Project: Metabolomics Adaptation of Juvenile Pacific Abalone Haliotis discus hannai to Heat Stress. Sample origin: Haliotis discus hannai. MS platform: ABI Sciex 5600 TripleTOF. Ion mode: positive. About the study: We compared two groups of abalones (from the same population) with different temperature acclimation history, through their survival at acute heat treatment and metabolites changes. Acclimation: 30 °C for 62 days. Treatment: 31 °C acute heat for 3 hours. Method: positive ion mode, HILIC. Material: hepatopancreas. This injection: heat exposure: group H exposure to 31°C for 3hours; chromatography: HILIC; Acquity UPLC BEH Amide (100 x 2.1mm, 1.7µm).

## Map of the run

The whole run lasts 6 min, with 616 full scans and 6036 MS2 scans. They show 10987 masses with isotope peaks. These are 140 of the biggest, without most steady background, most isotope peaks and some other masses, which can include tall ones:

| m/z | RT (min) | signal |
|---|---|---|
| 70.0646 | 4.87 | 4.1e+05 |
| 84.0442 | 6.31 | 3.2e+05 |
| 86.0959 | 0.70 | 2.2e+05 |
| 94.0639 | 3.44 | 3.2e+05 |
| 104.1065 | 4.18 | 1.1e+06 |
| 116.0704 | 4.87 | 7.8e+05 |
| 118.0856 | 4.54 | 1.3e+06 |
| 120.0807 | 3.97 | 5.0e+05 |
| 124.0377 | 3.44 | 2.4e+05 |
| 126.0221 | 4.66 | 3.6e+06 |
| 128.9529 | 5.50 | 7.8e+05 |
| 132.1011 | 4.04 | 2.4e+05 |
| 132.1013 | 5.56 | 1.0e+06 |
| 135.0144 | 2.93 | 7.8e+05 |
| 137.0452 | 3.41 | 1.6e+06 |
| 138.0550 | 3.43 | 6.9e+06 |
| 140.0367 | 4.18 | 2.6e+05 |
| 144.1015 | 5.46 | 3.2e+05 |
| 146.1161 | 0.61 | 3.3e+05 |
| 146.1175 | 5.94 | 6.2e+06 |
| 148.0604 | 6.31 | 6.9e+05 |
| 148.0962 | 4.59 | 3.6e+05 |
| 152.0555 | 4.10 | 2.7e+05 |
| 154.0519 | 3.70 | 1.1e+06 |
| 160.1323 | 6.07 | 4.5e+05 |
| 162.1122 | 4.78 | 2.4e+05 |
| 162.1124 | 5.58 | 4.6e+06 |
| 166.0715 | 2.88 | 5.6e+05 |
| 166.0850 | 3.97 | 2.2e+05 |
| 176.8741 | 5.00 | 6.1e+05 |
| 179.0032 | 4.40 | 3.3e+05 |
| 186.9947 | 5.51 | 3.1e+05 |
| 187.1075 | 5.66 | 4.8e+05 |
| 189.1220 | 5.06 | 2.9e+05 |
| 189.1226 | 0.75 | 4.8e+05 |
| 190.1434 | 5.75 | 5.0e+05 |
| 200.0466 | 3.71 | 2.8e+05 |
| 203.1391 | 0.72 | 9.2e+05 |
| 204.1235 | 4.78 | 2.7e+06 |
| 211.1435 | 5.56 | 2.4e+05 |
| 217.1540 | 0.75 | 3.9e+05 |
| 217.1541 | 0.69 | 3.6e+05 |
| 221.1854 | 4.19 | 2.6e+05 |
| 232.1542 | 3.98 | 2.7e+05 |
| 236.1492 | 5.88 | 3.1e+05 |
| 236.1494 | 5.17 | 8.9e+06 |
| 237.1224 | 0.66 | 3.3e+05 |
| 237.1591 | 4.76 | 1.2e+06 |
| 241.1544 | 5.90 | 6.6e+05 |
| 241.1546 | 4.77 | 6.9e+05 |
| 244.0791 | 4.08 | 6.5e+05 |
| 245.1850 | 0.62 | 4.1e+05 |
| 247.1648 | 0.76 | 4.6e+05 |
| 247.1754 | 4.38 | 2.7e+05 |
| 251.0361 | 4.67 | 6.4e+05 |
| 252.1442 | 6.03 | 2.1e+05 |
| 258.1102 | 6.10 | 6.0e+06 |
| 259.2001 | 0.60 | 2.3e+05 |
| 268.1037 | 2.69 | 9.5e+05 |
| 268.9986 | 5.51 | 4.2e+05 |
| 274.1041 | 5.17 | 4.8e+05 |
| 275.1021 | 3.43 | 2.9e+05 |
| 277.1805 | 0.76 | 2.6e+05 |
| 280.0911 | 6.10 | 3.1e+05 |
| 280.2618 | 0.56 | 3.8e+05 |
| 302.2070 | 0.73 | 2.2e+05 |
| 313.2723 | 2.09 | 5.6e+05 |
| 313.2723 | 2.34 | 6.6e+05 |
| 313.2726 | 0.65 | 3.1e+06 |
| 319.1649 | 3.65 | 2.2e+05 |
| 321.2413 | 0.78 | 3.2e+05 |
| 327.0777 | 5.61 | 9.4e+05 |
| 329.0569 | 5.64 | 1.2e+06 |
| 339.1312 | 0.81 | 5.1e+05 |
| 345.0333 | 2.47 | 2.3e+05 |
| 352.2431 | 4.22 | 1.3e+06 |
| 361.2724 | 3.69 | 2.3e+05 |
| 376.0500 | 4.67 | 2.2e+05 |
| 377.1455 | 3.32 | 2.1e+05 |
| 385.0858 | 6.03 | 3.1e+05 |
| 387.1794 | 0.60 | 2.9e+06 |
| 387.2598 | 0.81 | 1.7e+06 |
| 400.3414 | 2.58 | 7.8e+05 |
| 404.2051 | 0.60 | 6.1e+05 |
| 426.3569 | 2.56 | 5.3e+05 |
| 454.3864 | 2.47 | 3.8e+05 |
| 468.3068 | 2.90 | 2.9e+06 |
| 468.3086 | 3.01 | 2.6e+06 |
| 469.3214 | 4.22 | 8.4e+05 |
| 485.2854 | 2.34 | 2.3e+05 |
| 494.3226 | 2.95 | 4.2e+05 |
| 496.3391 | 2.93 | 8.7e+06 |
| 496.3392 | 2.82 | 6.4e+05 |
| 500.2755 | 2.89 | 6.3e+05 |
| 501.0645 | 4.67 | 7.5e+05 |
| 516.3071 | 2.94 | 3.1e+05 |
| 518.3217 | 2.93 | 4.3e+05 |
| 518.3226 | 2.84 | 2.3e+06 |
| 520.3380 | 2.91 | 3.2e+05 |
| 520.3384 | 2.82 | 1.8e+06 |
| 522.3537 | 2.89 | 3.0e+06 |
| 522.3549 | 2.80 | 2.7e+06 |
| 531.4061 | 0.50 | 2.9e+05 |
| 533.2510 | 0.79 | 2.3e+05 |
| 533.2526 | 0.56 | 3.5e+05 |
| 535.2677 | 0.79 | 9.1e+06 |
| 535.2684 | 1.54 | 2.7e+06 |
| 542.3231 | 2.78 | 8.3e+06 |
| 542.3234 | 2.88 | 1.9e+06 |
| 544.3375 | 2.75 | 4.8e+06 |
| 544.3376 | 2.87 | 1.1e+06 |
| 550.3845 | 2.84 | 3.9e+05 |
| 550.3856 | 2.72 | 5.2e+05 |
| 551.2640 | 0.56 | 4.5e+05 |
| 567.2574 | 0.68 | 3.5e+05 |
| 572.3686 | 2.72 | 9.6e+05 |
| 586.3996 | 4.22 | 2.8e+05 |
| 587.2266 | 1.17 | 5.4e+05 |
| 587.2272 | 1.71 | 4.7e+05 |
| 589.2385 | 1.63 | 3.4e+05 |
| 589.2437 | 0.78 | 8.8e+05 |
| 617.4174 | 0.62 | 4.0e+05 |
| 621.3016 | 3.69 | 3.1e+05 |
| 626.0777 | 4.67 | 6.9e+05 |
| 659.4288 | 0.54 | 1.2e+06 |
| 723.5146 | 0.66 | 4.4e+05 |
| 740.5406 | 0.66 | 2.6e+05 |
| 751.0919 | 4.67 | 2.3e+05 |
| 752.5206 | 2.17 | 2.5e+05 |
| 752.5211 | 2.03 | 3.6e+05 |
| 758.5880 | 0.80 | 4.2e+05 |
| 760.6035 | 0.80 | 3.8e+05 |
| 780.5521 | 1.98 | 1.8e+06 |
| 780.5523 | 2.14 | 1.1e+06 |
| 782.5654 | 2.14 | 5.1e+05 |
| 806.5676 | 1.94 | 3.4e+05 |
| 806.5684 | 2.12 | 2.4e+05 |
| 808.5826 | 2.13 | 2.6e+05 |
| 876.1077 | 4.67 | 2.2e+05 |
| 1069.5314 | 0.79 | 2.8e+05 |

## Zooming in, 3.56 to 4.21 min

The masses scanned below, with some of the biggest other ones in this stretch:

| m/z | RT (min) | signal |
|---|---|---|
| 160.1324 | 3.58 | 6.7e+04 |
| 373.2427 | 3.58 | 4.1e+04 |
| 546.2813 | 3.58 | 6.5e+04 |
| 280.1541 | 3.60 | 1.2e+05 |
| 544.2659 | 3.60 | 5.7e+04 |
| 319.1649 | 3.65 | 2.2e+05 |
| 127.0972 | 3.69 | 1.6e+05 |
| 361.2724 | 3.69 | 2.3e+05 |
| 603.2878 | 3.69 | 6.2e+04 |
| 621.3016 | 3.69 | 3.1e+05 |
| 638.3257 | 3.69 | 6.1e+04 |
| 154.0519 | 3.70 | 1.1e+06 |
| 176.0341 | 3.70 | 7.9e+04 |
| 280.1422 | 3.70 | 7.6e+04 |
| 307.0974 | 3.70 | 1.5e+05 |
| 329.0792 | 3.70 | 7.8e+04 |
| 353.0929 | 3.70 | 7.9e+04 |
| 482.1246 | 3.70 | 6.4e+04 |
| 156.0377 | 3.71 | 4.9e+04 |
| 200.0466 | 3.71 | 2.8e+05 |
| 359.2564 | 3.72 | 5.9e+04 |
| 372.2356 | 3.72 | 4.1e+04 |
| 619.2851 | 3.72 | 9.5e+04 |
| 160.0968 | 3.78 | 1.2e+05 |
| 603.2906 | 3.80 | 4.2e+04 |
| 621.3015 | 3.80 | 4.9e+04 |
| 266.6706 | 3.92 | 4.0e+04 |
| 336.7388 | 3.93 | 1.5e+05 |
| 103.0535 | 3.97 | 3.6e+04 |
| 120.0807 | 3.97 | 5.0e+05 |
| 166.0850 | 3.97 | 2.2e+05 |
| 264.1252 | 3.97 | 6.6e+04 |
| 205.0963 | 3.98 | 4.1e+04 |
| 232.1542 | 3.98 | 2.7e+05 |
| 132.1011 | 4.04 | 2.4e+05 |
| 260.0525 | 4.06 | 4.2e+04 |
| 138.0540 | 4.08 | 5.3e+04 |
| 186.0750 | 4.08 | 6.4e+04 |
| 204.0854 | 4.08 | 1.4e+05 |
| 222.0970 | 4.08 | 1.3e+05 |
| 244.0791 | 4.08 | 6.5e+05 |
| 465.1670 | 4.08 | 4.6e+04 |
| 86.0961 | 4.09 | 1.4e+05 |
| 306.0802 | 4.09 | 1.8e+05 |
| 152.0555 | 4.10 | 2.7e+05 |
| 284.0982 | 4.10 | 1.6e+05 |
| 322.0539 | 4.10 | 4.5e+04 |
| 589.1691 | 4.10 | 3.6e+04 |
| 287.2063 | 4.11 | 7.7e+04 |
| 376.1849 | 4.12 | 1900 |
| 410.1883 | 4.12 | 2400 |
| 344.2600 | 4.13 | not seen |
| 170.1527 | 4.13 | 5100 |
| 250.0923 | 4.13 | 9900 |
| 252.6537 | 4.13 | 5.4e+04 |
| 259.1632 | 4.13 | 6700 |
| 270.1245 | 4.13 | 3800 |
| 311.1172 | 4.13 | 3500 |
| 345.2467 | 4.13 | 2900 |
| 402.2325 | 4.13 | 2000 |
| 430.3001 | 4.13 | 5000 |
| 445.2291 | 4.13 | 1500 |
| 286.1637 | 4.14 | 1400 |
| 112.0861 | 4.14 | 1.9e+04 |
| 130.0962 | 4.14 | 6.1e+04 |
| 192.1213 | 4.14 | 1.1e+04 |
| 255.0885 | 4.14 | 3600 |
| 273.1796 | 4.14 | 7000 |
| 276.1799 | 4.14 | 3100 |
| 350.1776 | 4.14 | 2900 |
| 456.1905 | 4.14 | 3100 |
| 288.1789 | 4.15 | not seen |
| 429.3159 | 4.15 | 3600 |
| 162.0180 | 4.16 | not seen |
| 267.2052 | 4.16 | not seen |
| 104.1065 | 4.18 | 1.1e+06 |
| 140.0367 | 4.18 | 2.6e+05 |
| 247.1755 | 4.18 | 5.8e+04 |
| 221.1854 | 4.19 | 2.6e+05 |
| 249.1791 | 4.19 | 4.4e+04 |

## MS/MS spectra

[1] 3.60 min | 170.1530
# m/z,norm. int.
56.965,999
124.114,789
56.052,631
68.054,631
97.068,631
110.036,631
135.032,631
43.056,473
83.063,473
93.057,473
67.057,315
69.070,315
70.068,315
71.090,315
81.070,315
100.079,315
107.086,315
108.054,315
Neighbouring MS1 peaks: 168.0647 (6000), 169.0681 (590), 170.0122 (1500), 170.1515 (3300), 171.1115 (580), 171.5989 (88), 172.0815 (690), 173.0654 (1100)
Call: Tentative composition C10H20NO+. Some main peaks are unassigned, so the spectrum may be mixed.

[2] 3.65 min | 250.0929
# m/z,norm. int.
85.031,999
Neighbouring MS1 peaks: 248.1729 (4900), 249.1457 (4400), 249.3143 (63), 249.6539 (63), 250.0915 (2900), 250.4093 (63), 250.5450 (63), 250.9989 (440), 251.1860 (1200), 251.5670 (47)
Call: The ion is C10H12N5O3+. Another ion of the same compound would help confirm this. Some main peaks are unassigned, so the spectrum may be mixed.

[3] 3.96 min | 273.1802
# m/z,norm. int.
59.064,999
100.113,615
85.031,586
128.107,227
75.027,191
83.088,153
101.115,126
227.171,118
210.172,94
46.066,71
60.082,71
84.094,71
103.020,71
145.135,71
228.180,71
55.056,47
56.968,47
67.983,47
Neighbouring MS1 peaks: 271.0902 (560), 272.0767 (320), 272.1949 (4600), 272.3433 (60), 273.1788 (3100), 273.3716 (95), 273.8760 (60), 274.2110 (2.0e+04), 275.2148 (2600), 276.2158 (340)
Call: By mass alone: 100.113 C6H14N+, 60.082 C3H10N+, 46.066 C2H8N+. No confident formula. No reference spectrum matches.

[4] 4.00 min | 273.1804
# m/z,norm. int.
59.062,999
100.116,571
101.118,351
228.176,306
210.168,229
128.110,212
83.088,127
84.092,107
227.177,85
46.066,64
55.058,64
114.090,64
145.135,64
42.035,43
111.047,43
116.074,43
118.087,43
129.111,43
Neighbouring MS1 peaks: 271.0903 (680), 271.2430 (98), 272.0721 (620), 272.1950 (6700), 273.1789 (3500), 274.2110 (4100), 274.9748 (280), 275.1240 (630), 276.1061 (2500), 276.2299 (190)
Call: By mass alone: 59.062 C2H7N2+, 46.066 C2H8N+. No confident formula. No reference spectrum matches.

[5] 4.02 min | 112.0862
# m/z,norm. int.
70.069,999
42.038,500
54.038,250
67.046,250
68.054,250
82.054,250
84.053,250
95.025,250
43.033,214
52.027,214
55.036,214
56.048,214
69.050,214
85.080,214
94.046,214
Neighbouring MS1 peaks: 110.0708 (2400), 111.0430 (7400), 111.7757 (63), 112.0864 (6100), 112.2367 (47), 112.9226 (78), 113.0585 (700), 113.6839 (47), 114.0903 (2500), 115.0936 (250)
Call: Tentative composition C5H10N3+. Some main peaks are unassigned, so the spectrum may be mixed.

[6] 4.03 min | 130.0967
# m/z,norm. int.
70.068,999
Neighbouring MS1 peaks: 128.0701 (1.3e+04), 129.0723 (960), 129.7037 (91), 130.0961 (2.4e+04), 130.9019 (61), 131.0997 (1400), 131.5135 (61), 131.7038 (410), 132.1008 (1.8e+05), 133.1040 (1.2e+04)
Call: C5H12N3O+; most likely C5H11N3O as [M+H]+. No structure assigned. Some main peaks are unassigned, so the spectrum may be mixed.

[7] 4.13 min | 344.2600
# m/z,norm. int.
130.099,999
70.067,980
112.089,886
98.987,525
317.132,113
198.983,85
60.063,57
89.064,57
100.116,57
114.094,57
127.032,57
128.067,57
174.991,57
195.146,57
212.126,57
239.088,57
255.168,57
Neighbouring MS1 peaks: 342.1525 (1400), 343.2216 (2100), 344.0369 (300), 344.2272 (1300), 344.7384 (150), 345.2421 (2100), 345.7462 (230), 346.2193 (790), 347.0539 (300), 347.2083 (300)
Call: By mass alone: 70.067 C4H8N+. Ranked ion formulas (unconfirmed): C22H34NO2+, score 0.19. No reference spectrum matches.

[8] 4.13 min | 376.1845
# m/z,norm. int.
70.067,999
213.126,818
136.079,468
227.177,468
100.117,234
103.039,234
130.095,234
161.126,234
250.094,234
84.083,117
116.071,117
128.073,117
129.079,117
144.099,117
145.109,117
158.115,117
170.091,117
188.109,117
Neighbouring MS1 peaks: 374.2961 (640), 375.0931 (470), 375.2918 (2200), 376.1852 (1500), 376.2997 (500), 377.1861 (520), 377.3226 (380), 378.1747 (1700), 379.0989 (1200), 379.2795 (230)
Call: Tentative composition C19H26N3O5+.

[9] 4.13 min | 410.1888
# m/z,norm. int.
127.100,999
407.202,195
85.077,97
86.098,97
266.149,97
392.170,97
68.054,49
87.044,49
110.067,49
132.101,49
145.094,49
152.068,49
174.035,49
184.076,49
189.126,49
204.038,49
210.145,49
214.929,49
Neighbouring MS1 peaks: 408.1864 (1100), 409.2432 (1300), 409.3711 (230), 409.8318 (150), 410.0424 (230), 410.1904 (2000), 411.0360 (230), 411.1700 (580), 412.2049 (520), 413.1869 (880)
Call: By mass alone: 86.098 C5H12N+, 85.077 C4H9N2+. No confident formula. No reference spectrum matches.

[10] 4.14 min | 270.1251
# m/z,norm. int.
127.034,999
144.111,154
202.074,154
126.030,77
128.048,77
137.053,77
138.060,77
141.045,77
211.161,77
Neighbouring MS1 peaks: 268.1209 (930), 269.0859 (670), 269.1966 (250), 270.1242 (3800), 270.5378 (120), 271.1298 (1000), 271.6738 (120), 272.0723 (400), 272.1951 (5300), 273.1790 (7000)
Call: Ranked ion formulas (unconfirmed): C12H20N3O2S+, score 0.09. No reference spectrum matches.

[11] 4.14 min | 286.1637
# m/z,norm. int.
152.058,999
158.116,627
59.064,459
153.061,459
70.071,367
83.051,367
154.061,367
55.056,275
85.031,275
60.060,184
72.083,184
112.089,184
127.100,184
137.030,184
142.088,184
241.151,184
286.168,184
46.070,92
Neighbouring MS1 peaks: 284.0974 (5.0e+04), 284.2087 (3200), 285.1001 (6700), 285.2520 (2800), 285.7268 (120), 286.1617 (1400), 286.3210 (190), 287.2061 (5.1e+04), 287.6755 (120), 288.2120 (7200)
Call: Tentative composition C14H24NO5+. This spectrum alone may not be enough to confirm it. Some main peaks are unassigned, so the spectrum may be mixed.

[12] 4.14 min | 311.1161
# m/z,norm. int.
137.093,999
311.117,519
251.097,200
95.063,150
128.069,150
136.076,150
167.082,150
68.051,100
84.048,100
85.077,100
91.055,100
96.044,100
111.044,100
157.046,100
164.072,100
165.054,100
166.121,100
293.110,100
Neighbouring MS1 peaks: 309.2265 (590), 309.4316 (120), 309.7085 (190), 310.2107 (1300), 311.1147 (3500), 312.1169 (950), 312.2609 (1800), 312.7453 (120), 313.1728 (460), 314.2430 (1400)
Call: Neutral losses: H2O to 293.110, C2H4O2 to 251.097. By mass alone: 91.055 C7H7+, 85.077 C4H9N2+, 68.051 C4H6N+. No confident formula. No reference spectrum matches.

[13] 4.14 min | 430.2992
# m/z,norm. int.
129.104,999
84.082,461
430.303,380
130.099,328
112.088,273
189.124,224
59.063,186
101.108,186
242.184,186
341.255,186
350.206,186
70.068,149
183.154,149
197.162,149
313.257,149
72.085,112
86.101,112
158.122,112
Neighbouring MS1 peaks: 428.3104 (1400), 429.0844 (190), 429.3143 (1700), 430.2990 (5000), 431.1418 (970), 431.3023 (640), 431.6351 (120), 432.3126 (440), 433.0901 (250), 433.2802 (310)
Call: By mass alone: 129.104 C6H13N2O+, 101.108 C5H13N2+, 84.082 C5H10N+. No confident formula. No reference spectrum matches.

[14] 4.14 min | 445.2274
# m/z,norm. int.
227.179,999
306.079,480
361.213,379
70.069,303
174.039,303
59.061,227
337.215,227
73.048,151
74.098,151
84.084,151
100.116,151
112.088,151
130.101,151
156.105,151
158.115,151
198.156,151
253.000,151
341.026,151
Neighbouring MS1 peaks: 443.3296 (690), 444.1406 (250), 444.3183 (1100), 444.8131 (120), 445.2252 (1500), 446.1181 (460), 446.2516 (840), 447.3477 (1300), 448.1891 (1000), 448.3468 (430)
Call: By mass alone: 74.098 C4H12N+, 59.061 C2H7N2+. No confident formula. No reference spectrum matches.

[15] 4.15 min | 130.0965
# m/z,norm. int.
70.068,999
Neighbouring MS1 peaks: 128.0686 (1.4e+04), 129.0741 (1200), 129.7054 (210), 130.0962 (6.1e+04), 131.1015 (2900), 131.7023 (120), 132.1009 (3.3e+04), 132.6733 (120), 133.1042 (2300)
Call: C5H12N3O+; most likely C5H11N3O as [M+H]+. No structure assigned. Some main peaks are unassigned, so the spectrum may be mixed.

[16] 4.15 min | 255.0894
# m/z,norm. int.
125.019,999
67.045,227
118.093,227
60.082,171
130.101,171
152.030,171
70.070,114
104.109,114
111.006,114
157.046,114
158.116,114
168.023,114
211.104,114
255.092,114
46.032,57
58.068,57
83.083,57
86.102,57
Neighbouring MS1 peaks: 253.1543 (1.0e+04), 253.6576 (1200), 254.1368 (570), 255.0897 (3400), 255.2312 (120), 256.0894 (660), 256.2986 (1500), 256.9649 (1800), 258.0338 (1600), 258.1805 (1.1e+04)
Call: Neutral losses: CO2 to 211.104. By mass alone: 104.109 C5H14NO+, 60.082 C3H10N+. Ranked ion formulas (unconfirmed): C10H15N4O2S+, score 0.39. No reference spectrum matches.

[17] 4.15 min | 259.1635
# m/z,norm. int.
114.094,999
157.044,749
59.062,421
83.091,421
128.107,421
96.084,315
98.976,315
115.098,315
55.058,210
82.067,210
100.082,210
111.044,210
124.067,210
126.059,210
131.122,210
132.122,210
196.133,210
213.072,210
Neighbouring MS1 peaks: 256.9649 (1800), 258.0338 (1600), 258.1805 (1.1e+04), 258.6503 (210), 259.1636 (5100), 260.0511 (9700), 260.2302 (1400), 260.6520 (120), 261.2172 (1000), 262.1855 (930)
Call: By mass alone: 59.062 C2H7N2+. No confident formula. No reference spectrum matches.

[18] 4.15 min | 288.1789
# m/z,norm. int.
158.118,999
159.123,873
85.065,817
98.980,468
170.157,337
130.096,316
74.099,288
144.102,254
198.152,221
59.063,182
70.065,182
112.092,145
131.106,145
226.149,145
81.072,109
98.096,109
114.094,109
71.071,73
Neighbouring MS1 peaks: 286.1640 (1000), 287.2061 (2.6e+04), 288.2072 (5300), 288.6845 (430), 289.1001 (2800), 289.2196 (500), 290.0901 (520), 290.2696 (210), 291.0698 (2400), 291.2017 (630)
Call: Tentative composition C14H26NO5+. Estimated probability 0.71.
Fragment ions:
- 70.065 C4H8N+
- 81.072 C6H9+
- 85.065 C5H9O+
- 98.096 C6H12N+
- 131.106 C7H15O2+
- 144.102 C7H14NO2+
- 158.118 C8H16NO2+
- 170.157 C10H20NO+
- 198.152 C11H20NO2+ loss of C3H6O3

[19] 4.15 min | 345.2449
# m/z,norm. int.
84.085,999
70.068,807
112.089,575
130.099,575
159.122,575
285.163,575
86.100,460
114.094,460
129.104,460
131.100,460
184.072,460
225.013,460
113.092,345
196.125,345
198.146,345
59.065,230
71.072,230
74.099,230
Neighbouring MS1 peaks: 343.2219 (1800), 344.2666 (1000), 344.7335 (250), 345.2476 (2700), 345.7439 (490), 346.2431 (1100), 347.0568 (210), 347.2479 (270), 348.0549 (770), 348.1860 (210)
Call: By mass alone: 129.104 C6H13N2O+. No confident formula. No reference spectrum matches.

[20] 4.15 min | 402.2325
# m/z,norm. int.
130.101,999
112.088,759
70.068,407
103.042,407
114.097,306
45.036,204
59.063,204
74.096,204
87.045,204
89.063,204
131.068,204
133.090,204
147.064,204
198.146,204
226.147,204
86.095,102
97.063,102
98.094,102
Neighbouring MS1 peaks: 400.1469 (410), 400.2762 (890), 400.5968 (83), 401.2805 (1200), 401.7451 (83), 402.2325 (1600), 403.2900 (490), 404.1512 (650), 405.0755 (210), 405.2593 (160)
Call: By mass alone: 87.045 C4H7O2+, 74.096 C4H12N+. No confident formula. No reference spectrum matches.

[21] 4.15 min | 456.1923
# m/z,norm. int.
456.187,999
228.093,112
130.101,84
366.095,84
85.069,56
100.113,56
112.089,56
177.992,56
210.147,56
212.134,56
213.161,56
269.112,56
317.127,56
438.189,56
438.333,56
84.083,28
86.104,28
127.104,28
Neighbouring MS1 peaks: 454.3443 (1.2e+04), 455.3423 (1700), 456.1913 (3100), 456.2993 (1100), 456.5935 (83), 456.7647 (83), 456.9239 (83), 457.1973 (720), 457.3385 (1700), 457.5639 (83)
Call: Neutral losses: H2O to 438.189. By mass alone: 100.113 C6H14N+, 84.083 C5H10N+. No confident formula. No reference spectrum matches.

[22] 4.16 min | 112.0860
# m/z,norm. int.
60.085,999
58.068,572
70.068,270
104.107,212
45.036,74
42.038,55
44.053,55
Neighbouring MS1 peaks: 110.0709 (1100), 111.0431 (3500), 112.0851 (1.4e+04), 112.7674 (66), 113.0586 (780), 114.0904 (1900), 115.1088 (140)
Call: Tentative composition C5H10N3+. This scan alone may not settle the call. Some main peaks are unassigned, so the spectrum may be mixed.

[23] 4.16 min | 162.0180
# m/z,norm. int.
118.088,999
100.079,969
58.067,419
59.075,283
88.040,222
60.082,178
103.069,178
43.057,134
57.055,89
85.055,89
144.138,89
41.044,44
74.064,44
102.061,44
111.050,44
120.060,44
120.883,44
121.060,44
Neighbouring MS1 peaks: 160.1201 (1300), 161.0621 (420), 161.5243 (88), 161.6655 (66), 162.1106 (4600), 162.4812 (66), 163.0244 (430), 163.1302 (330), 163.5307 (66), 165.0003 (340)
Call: Tentative composition C3H9NNaO3S+. Another ion of the same compound would help confirm this. Some main peaks are unassigned, so the spectrum may be mixed.

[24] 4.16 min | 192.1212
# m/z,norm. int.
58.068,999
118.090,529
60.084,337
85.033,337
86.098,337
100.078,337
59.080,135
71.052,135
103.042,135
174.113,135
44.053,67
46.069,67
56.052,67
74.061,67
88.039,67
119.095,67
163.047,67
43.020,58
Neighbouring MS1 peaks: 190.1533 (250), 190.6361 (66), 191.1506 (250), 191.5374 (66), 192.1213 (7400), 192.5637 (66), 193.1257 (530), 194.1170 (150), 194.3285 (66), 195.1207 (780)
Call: Neutral losses: H2O to 174.113. By mass alone: 88.039 C3H6NO2+. No confident formula. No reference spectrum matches.

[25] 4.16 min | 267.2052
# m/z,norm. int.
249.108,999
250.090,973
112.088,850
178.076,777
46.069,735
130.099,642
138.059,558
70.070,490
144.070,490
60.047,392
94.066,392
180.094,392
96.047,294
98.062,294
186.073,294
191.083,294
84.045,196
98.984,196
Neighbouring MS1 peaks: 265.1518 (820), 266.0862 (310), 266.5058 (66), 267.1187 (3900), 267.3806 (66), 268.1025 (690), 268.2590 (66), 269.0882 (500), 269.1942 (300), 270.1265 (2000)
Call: By mass alone: 84.045 C4H6NO+. No confident formula. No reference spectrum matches.

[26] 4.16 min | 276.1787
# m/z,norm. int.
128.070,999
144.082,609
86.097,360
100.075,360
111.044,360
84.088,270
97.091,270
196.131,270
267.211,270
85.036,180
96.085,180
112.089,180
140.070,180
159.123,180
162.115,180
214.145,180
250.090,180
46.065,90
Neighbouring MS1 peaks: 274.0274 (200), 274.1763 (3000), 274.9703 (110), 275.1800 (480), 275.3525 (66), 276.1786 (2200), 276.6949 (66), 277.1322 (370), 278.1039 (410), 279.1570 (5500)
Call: By mass alone: 144.082 C10H10N+, 86.097 C5H12N+, 46.065 C2H8N+. Ranked ion formulas (unconfirmed): C13H26NO5+, score 0.41. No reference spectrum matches.

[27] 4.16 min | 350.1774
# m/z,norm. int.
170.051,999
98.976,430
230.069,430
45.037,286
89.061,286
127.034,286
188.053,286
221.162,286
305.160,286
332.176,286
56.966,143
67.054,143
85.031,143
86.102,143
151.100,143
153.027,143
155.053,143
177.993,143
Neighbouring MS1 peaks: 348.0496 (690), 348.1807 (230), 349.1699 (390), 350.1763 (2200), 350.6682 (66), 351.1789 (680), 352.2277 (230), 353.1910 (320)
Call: Neutral losses: CH3NO to 305.160. By mass alone: 89.061 C4H9O2+. No confident formula. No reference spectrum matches.

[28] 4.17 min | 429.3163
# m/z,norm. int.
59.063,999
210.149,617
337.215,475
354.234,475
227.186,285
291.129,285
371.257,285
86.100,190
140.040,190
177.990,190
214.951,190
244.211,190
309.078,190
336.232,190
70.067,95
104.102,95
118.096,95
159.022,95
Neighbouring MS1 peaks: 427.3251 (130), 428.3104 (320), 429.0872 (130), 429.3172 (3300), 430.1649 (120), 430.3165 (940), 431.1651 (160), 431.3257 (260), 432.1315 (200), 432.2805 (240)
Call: By mass alone: 70.067 C4H8N+. No confident formula. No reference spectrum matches.

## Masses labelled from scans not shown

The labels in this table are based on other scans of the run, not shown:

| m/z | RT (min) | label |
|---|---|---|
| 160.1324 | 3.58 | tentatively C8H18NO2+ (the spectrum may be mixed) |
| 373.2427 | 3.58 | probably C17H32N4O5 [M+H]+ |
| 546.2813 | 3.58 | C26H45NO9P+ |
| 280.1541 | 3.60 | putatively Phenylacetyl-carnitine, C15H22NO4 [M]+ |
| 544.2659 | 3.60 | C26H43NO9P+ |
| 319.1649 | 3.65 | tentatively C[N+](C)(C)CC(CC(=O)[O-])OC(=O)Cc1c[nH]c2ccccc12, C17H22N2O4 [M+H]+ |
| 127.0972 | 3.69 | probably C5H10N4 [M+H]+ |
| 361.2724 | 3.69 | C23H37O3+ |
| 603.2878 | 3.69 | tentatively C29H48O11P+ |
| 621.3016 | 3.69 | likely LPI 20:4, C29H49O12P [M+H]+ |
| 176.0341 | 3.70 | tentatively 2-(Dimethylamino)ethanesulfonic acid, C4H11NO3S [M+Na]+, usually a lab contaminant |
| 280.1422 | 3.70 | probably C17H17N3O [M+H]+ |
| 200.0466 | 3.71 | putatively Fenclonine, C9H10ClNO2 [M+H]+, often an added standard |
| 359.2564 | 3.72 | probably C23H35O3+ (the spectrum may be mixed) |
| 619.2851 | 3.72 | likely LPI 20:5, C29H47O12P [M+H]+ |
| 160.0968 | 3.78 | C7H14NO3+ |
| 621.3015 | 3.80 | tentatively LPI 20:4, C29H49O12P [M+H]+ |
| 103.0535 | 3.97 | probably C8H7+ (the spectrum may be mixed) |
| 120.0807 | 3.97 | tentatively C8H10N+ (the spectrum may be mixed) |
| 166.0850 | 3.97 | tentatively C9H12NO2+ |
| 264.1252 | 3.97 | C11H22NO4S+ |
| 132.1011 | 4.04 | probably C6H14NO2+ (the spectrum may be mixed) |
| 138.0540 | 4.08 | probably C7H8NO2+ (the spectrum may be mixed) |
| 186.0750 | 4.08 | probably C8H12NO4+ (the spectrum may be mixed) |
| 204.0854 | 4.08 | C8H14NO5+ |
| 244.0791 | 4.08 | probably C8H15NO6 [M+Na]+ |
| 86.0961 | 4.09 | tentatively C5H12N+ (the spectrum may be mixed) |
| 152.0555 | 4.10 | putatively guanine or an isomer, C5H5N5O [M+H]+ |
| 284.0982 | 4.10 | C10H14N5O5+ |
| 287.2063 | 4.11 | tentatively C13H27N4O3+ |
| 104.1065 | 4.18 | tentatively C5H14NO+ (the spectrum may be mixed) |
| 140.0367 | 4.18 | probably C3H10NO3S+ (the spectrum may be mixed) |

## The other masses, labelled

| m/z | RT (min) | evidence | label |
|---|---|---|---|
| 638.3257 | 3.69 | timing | probably [M+NH4]+ of the molecule that gives 621.3016 (likely LPI 20:4) |
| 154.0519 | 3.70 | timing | probably [M+H]+ of the molecule that gives 176.0341 (tentatively 2-(Dimethylamino)ethanesulfonic acid), usually a lab contaminant |
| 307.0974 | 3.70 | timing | probably [2M+H]+ of the molecule that gives 176.0341 (tentatively 2-(Dimethylamino)ethanesulfonic acid), usually a lab contaminant |
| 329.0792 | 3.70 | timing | probably [2M+Na]+ of the molecule that gives 176.0341 (tentatively 2-(Dimethylamino)ethanesulfonic acid), usually a lab contaminant |
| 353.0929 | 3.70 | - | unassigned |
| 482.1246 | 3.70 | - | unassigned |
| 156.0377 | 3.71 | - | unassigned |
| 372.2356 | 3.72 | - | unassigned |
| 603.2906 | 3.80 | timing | probably [M+H-H2O]+ of the molecule that gives 621.3015 (tentatively LPI 20:4) |
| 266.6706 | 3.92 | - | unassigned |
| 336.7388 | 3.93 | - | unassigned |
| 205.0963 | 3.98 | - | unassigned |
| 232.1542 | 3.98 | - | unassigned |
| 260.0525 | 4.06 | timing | probably [M+K]+ of the molecule that gives 244.0791 (C8H15NO6) |
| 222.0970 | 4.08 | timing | probably [M+H]+ of the molecule that gives 244.0791 (C8H15NO6) |
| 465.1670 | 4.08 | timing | probably [2M+Na]+ of the molecule that gives 244.0791 (C8H15NO6) |
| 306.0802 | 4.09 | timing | probably [M+Na]+ of the molecule that gives 284.0982 (C10H13N5O5) |
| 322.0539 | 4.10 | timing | probably [M+K]+ of the molecule that gives 284.0982 (C10H13N5O5) |
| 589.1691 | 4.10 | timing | probably [2M+Na]+ of the molecule that gives 284.0982 (C10H13N5O5) |
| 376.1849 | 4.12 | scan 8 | tentatively C19H26N3O5+ |
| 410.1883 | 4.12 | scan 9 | unassigned |
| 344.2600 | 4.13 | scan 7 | unassigned |
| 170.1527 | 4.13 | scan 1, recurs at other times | tentatively C10H20NO+ (the spectrum may be mixed) (perhaps background, or a peak's tail) |
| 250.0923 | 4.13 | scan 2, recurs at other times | probably C10H12N5O3+ (the spectrum may be mixed) (perhaps background, or a peak's tail) |
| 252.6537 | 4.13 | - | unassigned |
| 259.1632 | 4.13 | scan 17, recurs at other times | unassigned (perhaps background, or a peak's tail) |
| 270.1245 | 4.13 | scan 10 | unassigned |
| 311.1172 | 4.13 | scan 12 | unassigned |
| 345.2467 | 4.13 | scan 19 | unassigned |
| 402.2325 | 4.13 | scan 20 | unassigned |
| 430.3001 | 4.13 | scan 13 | unassigned |
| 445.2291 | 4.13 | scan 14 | unassigned |
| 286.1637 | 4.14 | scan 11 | tentatively C14H24NO5+ (the spectrum may be mixed) |
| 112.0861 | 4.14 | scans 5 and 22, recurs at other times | tentatively C5H10N3+ (the spectrum may be mixed) (perhaps background, or a peak's tail) |
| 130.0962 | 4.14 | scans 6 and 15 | probably C5H11N3O [M+H]+ (the spectrum may be mixed) |
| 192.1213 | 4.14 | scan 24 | unassigned |
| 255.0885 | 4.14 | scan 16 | unassigned |
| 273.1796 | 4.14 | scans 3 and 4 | unassigned |
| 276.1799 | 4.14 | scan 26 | unassigned |
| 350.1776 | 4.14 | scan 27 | unassigned |
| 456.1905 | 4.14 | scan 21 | unassigned |
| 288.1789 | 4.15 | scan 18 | tentatively C14H26NO5+ (not in the survey scan, so doubtful) |
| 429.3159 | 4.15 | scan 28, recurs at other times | unassigned (perhaps background, or a peak's tail) |
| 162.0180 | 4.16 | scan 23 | tentatively C3H9NNaO3S+ (the spectrum may be mixed) (not in the survey scan, so doubtful) |
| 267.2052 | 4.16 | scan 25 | unassigned |
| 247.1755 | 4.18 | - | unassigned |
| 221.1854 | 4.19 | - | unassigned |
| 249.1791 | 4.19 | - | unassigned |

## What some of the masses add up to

- At 3.69 min, 2 masses probably come from one molecule, likely LPI 20:4 (C29H49O12P): 621.3016 [M+H]+ and 638.3257 [M+NH4]+.
- At 3.70 min, 4 masses probably come from one molecule, tentatively 2-(Dimethylamino)ethanesulfonic acid (C4H11NO3S), usually a lab contaminant: 176.0341 [M+Na]+, 154.0519 [M+H]+, 307.0974 [2M+H]+ and 329.0792 [2M+Na]+.
- At 3.80 min, 2 masses probably come from one molecule, tentatively LPI 20:4 (C29H49O12P): 621.3015 [M+H]+ and 603.2906 [M+H-H2O]+.
- At 4.08 min, 4 masses probably come from one molecule, C8H15NO6: 244.0791 [M+Na]+, 222.0970 [M+H]+, 260.0525 [M+K]+ and 465.1670 [2M+Na]+.
- At 4.10 min, 4 masses probably come from one molecule, C10H13N5O5: 284.0982 [M+H]+, 306.0802 [M+Na]+, 322.0539 [M+K]+ and 589.1691 [2M+Na]+.